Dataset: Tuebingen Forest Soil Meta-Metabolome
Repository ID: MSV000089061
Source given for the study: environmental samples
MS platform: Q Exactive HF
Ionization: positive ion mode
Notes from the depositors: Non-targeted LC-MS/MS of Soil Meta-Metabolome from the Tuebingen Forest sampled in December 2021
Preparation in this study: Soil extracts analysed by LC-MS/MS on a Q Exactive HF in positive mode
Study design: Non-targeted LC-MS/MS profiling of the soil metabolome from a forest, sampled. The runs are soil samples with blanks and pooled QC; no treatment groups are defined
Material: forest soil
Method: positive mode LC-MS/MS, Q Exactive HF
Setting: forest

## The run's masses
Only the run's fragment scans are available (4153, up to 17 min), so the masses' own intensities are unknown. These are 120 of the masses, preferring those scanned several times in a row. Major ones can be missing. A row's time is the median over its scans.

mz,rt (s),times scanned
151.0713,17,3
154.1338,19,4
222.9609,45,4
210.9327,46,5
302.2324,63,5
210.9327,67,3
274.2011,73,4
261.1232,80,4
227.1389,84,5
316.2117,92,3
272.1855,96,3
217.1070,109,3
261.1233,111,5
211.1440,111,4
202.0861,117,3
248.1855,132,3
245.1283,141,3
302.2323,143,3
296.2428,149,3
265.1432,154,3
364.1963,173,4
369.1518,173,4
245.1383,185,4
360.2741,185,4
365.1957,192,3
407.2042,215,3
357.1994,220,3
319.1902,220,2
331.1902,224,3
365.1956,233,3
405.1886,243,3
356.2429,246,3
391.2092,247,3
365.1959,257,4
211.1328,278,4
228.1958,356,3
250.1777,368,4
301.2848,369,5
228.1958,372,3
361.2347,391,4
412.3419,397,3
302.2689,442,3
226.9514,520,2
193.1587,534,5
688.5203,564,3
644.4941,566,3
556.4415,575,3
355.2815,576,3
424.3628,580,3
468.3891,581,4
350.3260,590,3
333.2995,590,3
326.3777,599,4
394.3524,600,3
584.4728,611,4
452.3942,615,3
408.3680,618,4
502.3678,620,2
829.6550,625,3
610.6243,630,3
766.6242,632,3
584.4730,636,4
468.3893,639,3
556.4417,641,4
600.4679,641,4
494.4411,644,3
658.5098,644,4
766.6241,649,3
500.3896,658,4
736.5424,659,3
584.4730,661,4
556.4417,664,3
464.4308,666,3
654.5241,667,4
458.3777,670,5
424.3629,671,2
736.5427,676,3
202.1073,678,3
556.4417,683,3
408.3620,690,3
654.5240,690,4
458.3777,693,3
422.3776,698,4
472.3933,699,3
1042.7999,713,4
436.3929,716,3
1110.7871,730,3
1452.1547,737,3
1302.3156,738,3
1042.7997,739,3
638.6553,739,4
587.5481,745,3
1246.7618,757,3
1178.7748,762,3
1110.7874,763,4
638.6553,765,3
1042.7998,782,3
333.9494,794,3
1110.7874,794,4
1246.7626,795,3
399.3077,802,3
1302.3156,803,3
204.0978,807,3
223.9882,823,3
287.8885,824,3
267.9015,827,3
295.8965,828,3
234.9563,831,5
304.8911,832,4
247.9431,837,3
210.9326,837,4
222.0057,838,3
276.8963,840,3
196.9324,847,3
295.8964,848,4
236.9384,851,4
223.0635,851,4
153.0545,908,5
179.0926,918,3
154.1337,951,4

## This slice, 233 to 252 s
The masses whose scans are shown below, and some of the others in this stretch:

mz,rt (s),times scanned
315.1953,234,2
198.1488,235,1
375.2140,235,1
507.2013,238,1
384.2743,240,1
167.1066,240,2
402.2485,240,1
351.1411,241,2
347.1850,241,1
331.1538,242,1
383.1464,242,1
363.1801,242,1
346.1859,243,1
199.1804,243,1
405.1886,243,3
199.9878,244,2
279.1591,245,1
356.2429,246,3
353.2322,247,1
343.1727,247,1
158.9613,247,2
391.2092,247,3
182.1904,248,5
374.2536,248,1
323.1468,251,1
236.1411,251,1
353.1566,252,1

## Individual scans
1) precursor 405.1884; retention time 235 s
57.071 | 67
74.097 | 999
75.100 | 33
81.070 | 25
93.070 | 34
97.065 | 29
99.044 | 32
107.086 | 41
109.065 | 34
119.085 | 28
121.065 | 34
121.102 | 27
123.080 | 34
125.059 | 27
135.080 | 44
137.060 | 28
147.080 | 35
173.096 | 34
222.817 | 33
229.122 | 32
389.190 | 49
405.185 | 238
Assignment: Ion formula probably C20H30NaO7+. Some main peaks are unassigned, so the spectrum may be mixed.

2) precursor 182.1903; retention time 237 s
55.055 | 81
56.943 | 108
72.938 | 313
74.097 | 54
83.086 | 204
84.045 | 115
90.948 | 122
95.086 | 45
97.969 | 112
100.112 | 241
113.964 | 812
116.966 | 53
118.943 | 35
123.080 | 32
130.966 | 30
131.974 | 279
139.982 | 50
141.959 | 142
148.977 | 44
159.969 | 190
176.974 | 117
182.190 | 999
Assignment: Ion formula probably C12H24N+. Some main peaks are unassigned, so the spectrum may be mixed.

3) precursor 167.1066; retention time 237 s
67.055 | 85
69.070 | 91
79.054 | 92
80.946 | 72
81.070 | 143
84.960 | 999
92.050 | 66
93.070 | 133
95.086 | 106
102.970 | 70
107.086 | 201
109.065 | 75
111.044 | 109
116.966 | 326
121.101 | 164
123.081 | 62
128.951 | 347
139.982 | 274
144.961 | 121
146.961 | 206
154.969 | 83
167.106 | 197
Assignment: Ion C10H15O2+, likely [M+H]+ of C10H14O2; structure open. Some main peaks are unassigned, so the spectrum may be mixed.

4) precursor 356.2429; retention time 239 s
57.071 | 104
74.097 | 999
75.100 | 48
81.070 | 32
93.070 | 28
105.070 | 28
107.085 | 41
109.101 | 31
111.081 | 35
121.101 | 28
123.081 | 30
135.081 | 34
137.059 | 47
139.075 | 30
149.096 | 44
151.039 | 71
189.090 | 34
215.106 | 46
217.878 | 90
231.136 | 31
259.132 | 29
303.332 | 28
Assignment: Composition C19H34NO5+; not identified further. (p = 0.96).
Peaks: m/z 57.071 C4H9+; m/z 107.085 C8H11+; m/z 137.059 C8H9O2+; m/z 149.096 C10H13O+; m/z 151.039 C8H7O3+

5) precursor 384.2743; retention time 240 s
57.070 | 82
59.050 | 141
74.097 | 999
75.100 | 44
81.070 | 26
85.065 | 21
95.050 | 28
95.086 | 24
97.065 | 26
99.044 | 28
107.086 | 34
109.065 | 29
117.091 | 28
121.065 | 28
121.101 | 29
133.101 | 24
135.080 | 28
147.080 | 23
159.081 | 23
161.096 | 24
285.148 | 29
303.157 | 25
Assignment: Composition C21H38NO5+; not identified further. (p = 0.99).
Peaks: m/z 57.070 C4H9+; m/z 59.050 C3H7O+; m/z 74.097 C4H12N+

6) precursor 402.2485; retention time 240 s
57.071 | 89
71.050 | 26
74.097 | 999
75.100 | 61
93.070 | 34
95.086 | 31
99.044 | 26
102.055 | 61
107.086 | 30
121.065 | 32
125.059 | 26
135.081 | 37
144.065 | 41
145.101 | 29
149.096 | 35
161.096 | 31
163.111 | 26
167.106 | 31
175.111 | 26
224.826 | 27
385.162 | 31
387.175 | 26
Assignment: Ion formula probably C20H36NO7+. Another ion of the same compound would help confirm this. (p = 0.78).
Peaks: m/z 57.071 C4H9+; m/z 74.097 C4H12N+; m/z 102.055 C4H8NO2+; m/z 144.065 C6H10NO3+

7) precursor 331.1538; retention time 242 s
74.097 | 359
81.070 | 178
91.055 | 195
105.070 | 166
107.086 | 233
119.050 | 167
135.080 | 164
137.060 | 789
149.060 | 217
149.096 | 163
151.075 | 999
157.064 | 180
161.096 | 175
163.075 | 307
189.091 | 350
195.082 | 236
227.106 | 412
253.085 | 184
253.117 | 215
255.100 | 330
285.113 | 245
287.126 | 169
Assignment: Ion C19H23O5+, likely [M+H]+ of C19H22O5; structure open. (p = 0.89).
Peaks: m/z 81.070 C6H9+; m/z 91.055 C7H7+; m/z 105.070 C8H9+; m/z 107.086 C8H11+; m/z 119.050 C8H7O+; m/z 135.080 C9H11O+ (C10H12O4 lost); m/z 137.060 C8H9O2+ (C11H14O3 lost); m/z 149.060 C9H9O2+ (C10H14O3 lost); m/z 149.096 C10H13O+ (C9H10O4 lost); m/z 151.075 C9H11O2+ (C10H12O3 lost); m/z 157.064 C11H9O+ (C8H14O4 lost); m/z 161.096 C11H13O+ (C8H10O4 lost); m/z 163.075 C10H11O2+ (C9H12O3 lost); m/z 189.091 C12H13O2+ (C7H10O3 lost); m/z 195.082 C14H11O+ (C5H12O4 lost); m/z 285.113 C17H17O4+ (C2H6O lost)

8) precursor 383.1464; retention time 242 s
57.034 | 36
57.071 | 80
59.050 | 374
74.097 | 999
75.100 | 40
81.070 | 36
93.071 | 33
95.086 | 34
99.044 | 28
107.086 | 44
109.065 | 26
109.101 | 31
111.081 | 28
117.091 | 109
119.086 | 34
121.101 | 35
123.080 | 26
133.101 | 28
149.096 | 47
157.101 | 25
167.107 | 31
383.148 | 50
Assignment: Ion formula probably C20H24NaO6+. Another ion of the same compound would help confirm this. Some main peaks are unassigned, so the spectrum may be mixed.

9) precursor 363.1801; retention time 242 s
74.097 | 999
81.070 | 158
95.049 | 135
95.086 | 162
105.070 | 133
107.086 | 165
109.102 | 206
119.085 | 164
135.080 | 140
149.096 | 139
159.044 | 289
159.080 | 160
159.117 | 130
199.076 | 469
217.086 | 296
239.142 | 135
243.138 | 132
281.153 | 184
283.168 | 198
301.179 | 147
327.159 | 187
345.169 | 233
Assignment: Ion C20H27O6+, likely [M+H]+ of C20H26O6; structure open. (p = 0.92).
Peaks: m/z 81.070 C6H9+; m/z 95.049 C6H7O+; m/z 95.086 C7H11+; m/z 105.070 C8H9+; m/z 107.086 C8H11+; m/z 109.102 C8H13+; m/z 119.085 C9H11+; m/z 135.080 C9H11O+; m/z 149.096 C10H13O+; m/z 159.044 C10H7O2+; m/z 159.117 C12H15+; m/z 199.076 C13H11O2+ (C7H16O4 lost); m/z 217.086 C13H13O3+ (C7H14O3 lost); m/z 243.138 C16H19O2+ (C4H8O4 lost); m/z 327.159 C20H23O4+ (2 H2O lost)

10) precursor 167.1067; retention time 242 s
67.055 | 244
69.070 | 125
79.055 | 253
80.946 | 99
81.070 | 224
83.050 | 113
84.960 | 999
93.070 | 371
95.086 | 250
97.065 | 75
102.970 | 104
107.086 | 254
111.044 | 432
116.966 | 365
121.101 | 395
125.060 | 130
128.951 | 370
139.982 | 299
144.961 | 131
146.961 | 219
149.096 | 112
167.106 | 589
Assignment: Composition C10H15O2+; not identified further. (p = 0.99).
Peaks: m/z 67.055 C5H7+ (C5H8O2 lost); m/z 69.070 C5H9+ (C5H6O2 lost); m/z 79.055 C6H7+ (C4H8O2 lost); m/z 81.070 C6H9+ (C4H6O2 lost); m/z 83.050 C5H7O+ (C5H8O lost); m/z 93.070 C7H9+ (C3H6O2 lost); m/z 95.086 C7H11+ (C3H4O2 lost); m/z 97.065 C6H9O+ (C4H6O lost); m/z 107.086 C8H11+ (C2H4O2 lost); m/z 111.044 C6H7O2+ (C4H8 lost); m/z 121.101 C9H13+ (CH2O2 lost); m/z 125.060 C7H9O2+ (C3H6 lost); m/z 149.096 C10H13O+ (H2O lost); m/z 167.106 precursor
Chance of each structure for C10H14O2 [M+H]+: Camphorquinone, CC12CCC(C(=O)C1=O)C2(C)C 32%; Nepetalactone, CC1=COC(=O)C2C(C)CCC12 13%; Wine lactone, CC1=CC2OC(=O)C(C)C2CC1 10%; 6-Oxocamphor, CC12C(=O)CC(CC1=O)C2(C)C 5%; other 40%

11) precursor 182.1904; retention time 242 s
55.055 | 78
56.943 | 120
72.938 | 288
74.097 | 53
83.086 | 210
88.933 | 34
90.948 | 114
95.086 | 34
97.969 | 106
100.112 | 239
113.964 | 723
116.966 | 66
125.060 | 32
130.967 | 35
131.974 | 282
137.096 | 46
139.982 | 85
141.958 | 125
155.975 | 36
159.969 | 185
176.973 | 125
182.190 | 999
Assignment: Ion formula probably C12H24N+. Some main peaks are unassigned, so the spectrum may be mixed.

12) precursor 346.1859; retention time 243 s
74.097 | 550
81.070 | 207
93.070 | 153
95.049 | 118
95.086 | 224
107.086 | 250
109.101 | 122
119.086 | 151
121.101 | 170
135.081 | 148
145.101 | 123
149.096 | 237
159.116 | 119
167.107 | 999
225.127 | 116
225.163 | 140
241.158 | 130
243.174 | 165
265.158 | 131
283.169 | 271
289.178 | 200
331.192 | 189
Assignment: Ion formula probably C16H28NO7+. (p = 0.58).
Peaks: m/z 81.070 C6H9+; m/z 93.070 C7H9+; m/z 95.049 C6H7O+; m/z 95.086 C7H11+; m/z 107.086 C8H11+; m/z 109.101 C8H13+; m/z 119.086 C9H11+; m/z 121.101 C9H13+; m/z 135.081 C9H11O+; m/z 145.101 C11H13+; m/z 149.096 C10H13O+ (C6H15NO6 lost); m/z 167.107 C10H15O2+ (C6H13NO5 lost)

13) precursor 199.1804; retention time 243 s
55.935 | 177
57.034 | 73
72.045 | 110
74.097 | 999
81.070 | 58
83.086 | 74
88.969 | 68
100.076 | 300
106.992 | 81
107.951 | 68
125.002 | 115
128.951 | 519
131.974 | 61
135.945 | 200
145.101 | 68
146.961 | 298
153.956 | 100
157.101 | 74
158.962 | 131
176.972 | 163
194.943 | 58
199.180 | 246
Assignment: Ion C11H23N2O+, likely [M+H]+ of C11H22N2O; structure open. Some main peaks are unassigned, so the spectrum may be mixed.

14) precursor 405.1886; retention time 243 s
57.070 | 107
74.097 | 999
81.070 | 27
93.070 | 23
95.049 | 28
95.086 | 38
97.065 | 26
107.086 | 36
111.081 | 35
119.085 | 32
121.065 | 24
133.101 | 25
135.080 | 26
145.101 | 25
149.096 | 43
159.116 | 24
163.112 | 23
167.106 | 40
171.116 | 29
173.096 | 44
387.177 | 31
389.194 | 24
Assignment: Ion formula probably C20H30NaO7+. Some main peaks are unassigned, so the spectrum may be mixed.

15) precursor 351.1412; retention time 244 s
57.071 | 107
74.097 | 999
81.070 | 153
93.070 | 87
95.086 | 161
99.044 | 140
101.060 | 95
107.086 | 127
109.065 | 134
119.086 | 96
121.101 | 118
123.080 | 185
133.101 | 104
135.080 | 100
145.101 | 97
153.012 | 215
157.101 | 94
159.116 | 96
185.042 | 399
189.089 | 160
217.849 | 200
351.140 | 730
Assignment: Losses from the precursor: C6H10O5 to 189.089. By mass alone: 145.101 C11H13+, 135.080 C9H11O+, 133.101 C10H13+, 121.101 C9H13+, 119.086 C9H11+, 109.065 C7H9O+, 107.086 C8H11+, 101.060 C5H9O2+, 99.044 C5H7O2+, 95.086 C7H11+, 93.070 C7H9+, 81.070 C6H9+, 74.097 C4H12N+. No formula scored well. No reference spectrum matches.

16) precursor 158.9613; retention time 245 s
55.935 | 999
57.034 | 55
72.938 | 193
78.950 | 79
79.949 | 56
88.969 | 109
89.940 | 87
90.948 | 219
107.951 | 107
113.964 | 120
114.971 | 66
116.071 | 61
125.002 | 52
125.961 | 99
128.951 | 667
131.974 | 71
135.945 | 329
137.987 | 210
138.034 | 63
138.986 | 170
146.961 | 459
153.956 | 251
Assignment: Reads as salt cluster ion. (p = 0.80)

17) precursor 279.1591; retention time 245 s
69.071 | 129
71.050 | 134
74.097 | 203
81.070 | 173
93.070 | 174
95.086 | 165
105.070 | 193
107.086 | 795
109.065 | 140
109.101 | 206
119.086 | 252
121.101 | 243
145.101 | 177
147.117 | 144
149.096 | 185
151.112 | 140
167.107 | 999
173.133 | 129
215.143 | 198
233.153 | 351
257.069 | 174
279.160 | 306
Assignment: Ion C16H23O4+, likely [M+H]+ of C16H22O4; structure open. (p = 0.83).
Peaks: m/z 69.071 C5H9+; m/z 71.050 C4H7O+; m/z 81.070 C6H9+ (C10H14O4 lost); m/z 93.070 C7H9+ (C9H14O4 lost); m/z 95.086 C7H11+ (C9H12O4 lost); m/z 105.070 C8H9+ (C8H14O4 lost); m/z 107.086 C8H11+ (C8H12O4 lost); m/z 109.065 C7H9O+ (C9H14O3 lost); m/z 109.101 C8H13+ (C8H10O4 lost); m/z 119.086 C9H11+ (C7H12O4 lost); m/z 121.101 C9H13+ (C7H10O4 lost); m/z 145.101 C11H13+ (C5H10O4 lost); m/z 147.117 C11H15+ (C5H8O4 lost); m/z 149.096 C10H13O+ (C6H10O3 lost); m/z 151.112 C10H15O+ (C6H8O3 lost); m/z 167.107 C10H15O2+ (C6H8O2 lost); m/z 173.133 C13H17+ (C3H6O4 lost); m/z 215.143 C15H19O+ (CH2O2 + H2O lost); m/z 279.160 precursor

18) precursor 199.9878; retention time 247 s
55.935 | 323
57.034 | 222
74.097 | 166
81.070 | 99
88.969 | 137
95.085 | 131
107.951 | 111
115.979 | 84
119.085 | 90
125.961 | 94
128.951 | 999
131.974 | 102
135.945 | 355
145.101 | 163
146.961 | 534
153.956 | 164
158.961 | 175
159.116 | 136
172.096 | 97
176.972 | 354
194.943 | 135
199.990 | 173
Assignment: Reads as inorganic or metal-containing ion. (p = 0.80)

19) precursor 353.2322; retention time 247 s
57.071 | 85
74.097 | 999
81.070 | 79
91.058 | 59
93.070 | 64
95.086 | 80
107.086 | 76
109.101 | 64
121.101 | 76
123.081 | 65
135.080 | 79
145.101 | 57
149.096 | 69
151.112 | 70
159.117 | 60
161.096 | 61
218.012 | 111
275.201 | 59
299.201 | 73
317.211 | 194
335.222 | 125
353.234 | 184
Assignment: Ion C20H33O5+, likely [M+H]+ of C20H32O5; structure open. Some main peaks are unassigned, so the spectrum may be mixed.

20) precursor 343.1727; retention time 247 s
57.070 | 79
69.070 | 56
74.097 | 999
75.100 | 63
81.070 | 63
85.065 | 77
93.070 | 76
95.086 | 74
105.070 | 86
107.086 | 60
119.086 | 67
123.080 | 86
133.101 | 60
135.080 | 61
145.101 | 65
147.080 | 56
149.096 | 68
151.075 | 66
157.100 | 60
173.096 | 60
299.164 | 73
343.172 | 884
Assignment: By mass alone: 135.080 C9H11O+, 119.086 C9H11+, 107.086 C8H11+, 105.070 C8H9+, 95.086 C7H11+, 93.070 C7H9+, 85.065 C5H9O+, 81.070 C6H9+, 74.097 C4H12N+, 69.070 C5H9+, 57.070 C4H9+. No formula scored well. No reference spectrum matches.

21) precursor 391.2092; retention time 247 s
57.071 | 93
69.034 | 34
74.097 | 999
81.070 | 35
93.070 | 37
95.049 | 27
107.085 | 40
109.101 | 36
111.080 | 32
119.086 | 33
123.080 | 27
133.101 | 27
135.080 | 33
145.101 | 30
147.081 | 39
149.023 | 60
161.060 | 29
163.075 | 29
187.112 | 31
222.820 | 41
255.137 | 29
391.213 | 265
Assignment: Ion C20H32NaO6+, likely [M+Na]+ of C20H32O6; structure open. Some main peaks are unassigned, so the spectrum may be mixed.

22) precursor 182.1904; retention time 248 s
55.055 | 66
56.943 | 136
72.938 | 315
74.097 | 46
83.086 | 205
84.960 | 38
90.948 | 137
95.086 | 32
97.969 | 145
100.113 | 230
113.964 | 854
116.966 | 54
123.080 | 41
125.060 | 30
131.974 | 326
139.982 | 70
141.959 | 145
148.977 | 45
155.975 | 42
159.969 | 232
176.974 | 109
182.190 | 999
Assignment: Ion formula probably C12H24N+. Some main peaks are unassigned, so the spectrum may be mixed.

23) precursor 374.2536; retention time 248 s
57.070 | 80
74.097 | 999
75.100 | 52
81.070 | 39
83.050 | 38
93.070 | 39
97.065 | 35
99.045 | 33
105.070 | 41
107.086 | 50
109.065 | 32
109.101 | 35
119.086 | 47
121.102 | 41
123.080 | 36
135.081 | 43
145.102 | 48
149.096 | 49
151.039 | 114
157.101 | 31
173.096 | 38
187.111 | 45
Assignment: Composition C19H36NO6+; not identified further. Another ion of the same compound would help confirm this. (p = 0.91).
Peaks: m/z 57.070 C4H9+; m/z 74.097 C4H12N+; m/z 105.070 C8H9+; m/z 107.086 C8H11+; m/z 119.086 C9H11+; m/z 121.102 C9H13+; m/z 135.081 C9H11O+; m/z 145.102 C11H13+; m/z 149.096 C10H13O+; m/z 151.039 C8H7O3+

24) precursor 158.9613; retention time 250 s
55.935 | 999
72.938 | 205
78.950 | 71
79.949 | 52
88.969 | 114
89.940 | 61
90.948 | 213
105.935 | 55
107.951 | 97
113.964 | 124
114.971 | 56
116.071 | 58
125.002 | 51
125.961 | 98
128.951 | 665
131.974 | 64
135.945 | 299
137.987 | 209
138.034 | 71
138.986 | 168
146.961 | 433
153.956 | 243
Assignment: Reads as salt cluster ion. (p = 0.80)

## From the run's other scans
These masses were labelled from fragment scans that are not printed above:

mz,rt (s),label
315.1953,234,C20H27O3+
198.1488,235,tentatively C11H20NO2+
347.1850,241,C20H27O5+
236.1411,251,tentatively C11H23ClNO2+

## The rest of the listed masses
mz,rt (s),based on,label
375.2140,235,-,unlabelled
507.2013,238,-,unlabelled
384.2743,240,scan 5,C21H38NO5+
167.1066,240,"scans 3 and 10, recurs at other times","probably C10H14O2 [M+H]+ (the spectrum may be mixed) (perhaps background, or a peak's tail)"
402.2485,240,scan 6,tentatively C20H36NO7+
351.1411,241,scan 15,unlabelled
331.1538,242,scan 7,probably C19H22O5 [M+H]+
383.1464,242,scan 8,tentatively C20H24NaO6+ (the spectrum may be mixed)
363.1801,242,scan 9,probably C20H26O6 [M+H]+
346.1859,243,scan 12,tentatively C16H28NO7+
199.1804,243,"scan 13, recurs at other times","probably C11H22N2O [M+H]+ (the spectrum may be mixed) (perhaps background, or a peak's tail)"
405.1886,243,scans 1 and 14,tentatively C20H30NaO7+ (the spectrum may be mixed)
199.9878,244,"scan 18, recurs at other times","probably an inorganic or metal-containing ion (perhaps background, or a peak's tail)"
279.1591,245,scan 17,probably C16H22O4 [M+H]+
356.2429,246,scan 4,C19H34NO5+
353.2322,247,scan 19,probably C20H32O5 [M+H]+ (the spectrum may be mixed)
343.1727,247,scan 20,unlabelled
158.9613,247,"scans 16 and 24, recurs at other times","probably a salt cluster ion (perhaps background, or a peak's tail)"
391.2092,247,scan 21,probably C20H32O6 [M+Na]+ (the spectrum may be mixed)
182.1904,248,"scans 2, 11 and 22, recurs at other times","tentatively C12H24N+ (the spectrum may be mixed) (perhaps background, or a peak's tail)"
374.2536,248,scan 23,probably C19H36NO6+
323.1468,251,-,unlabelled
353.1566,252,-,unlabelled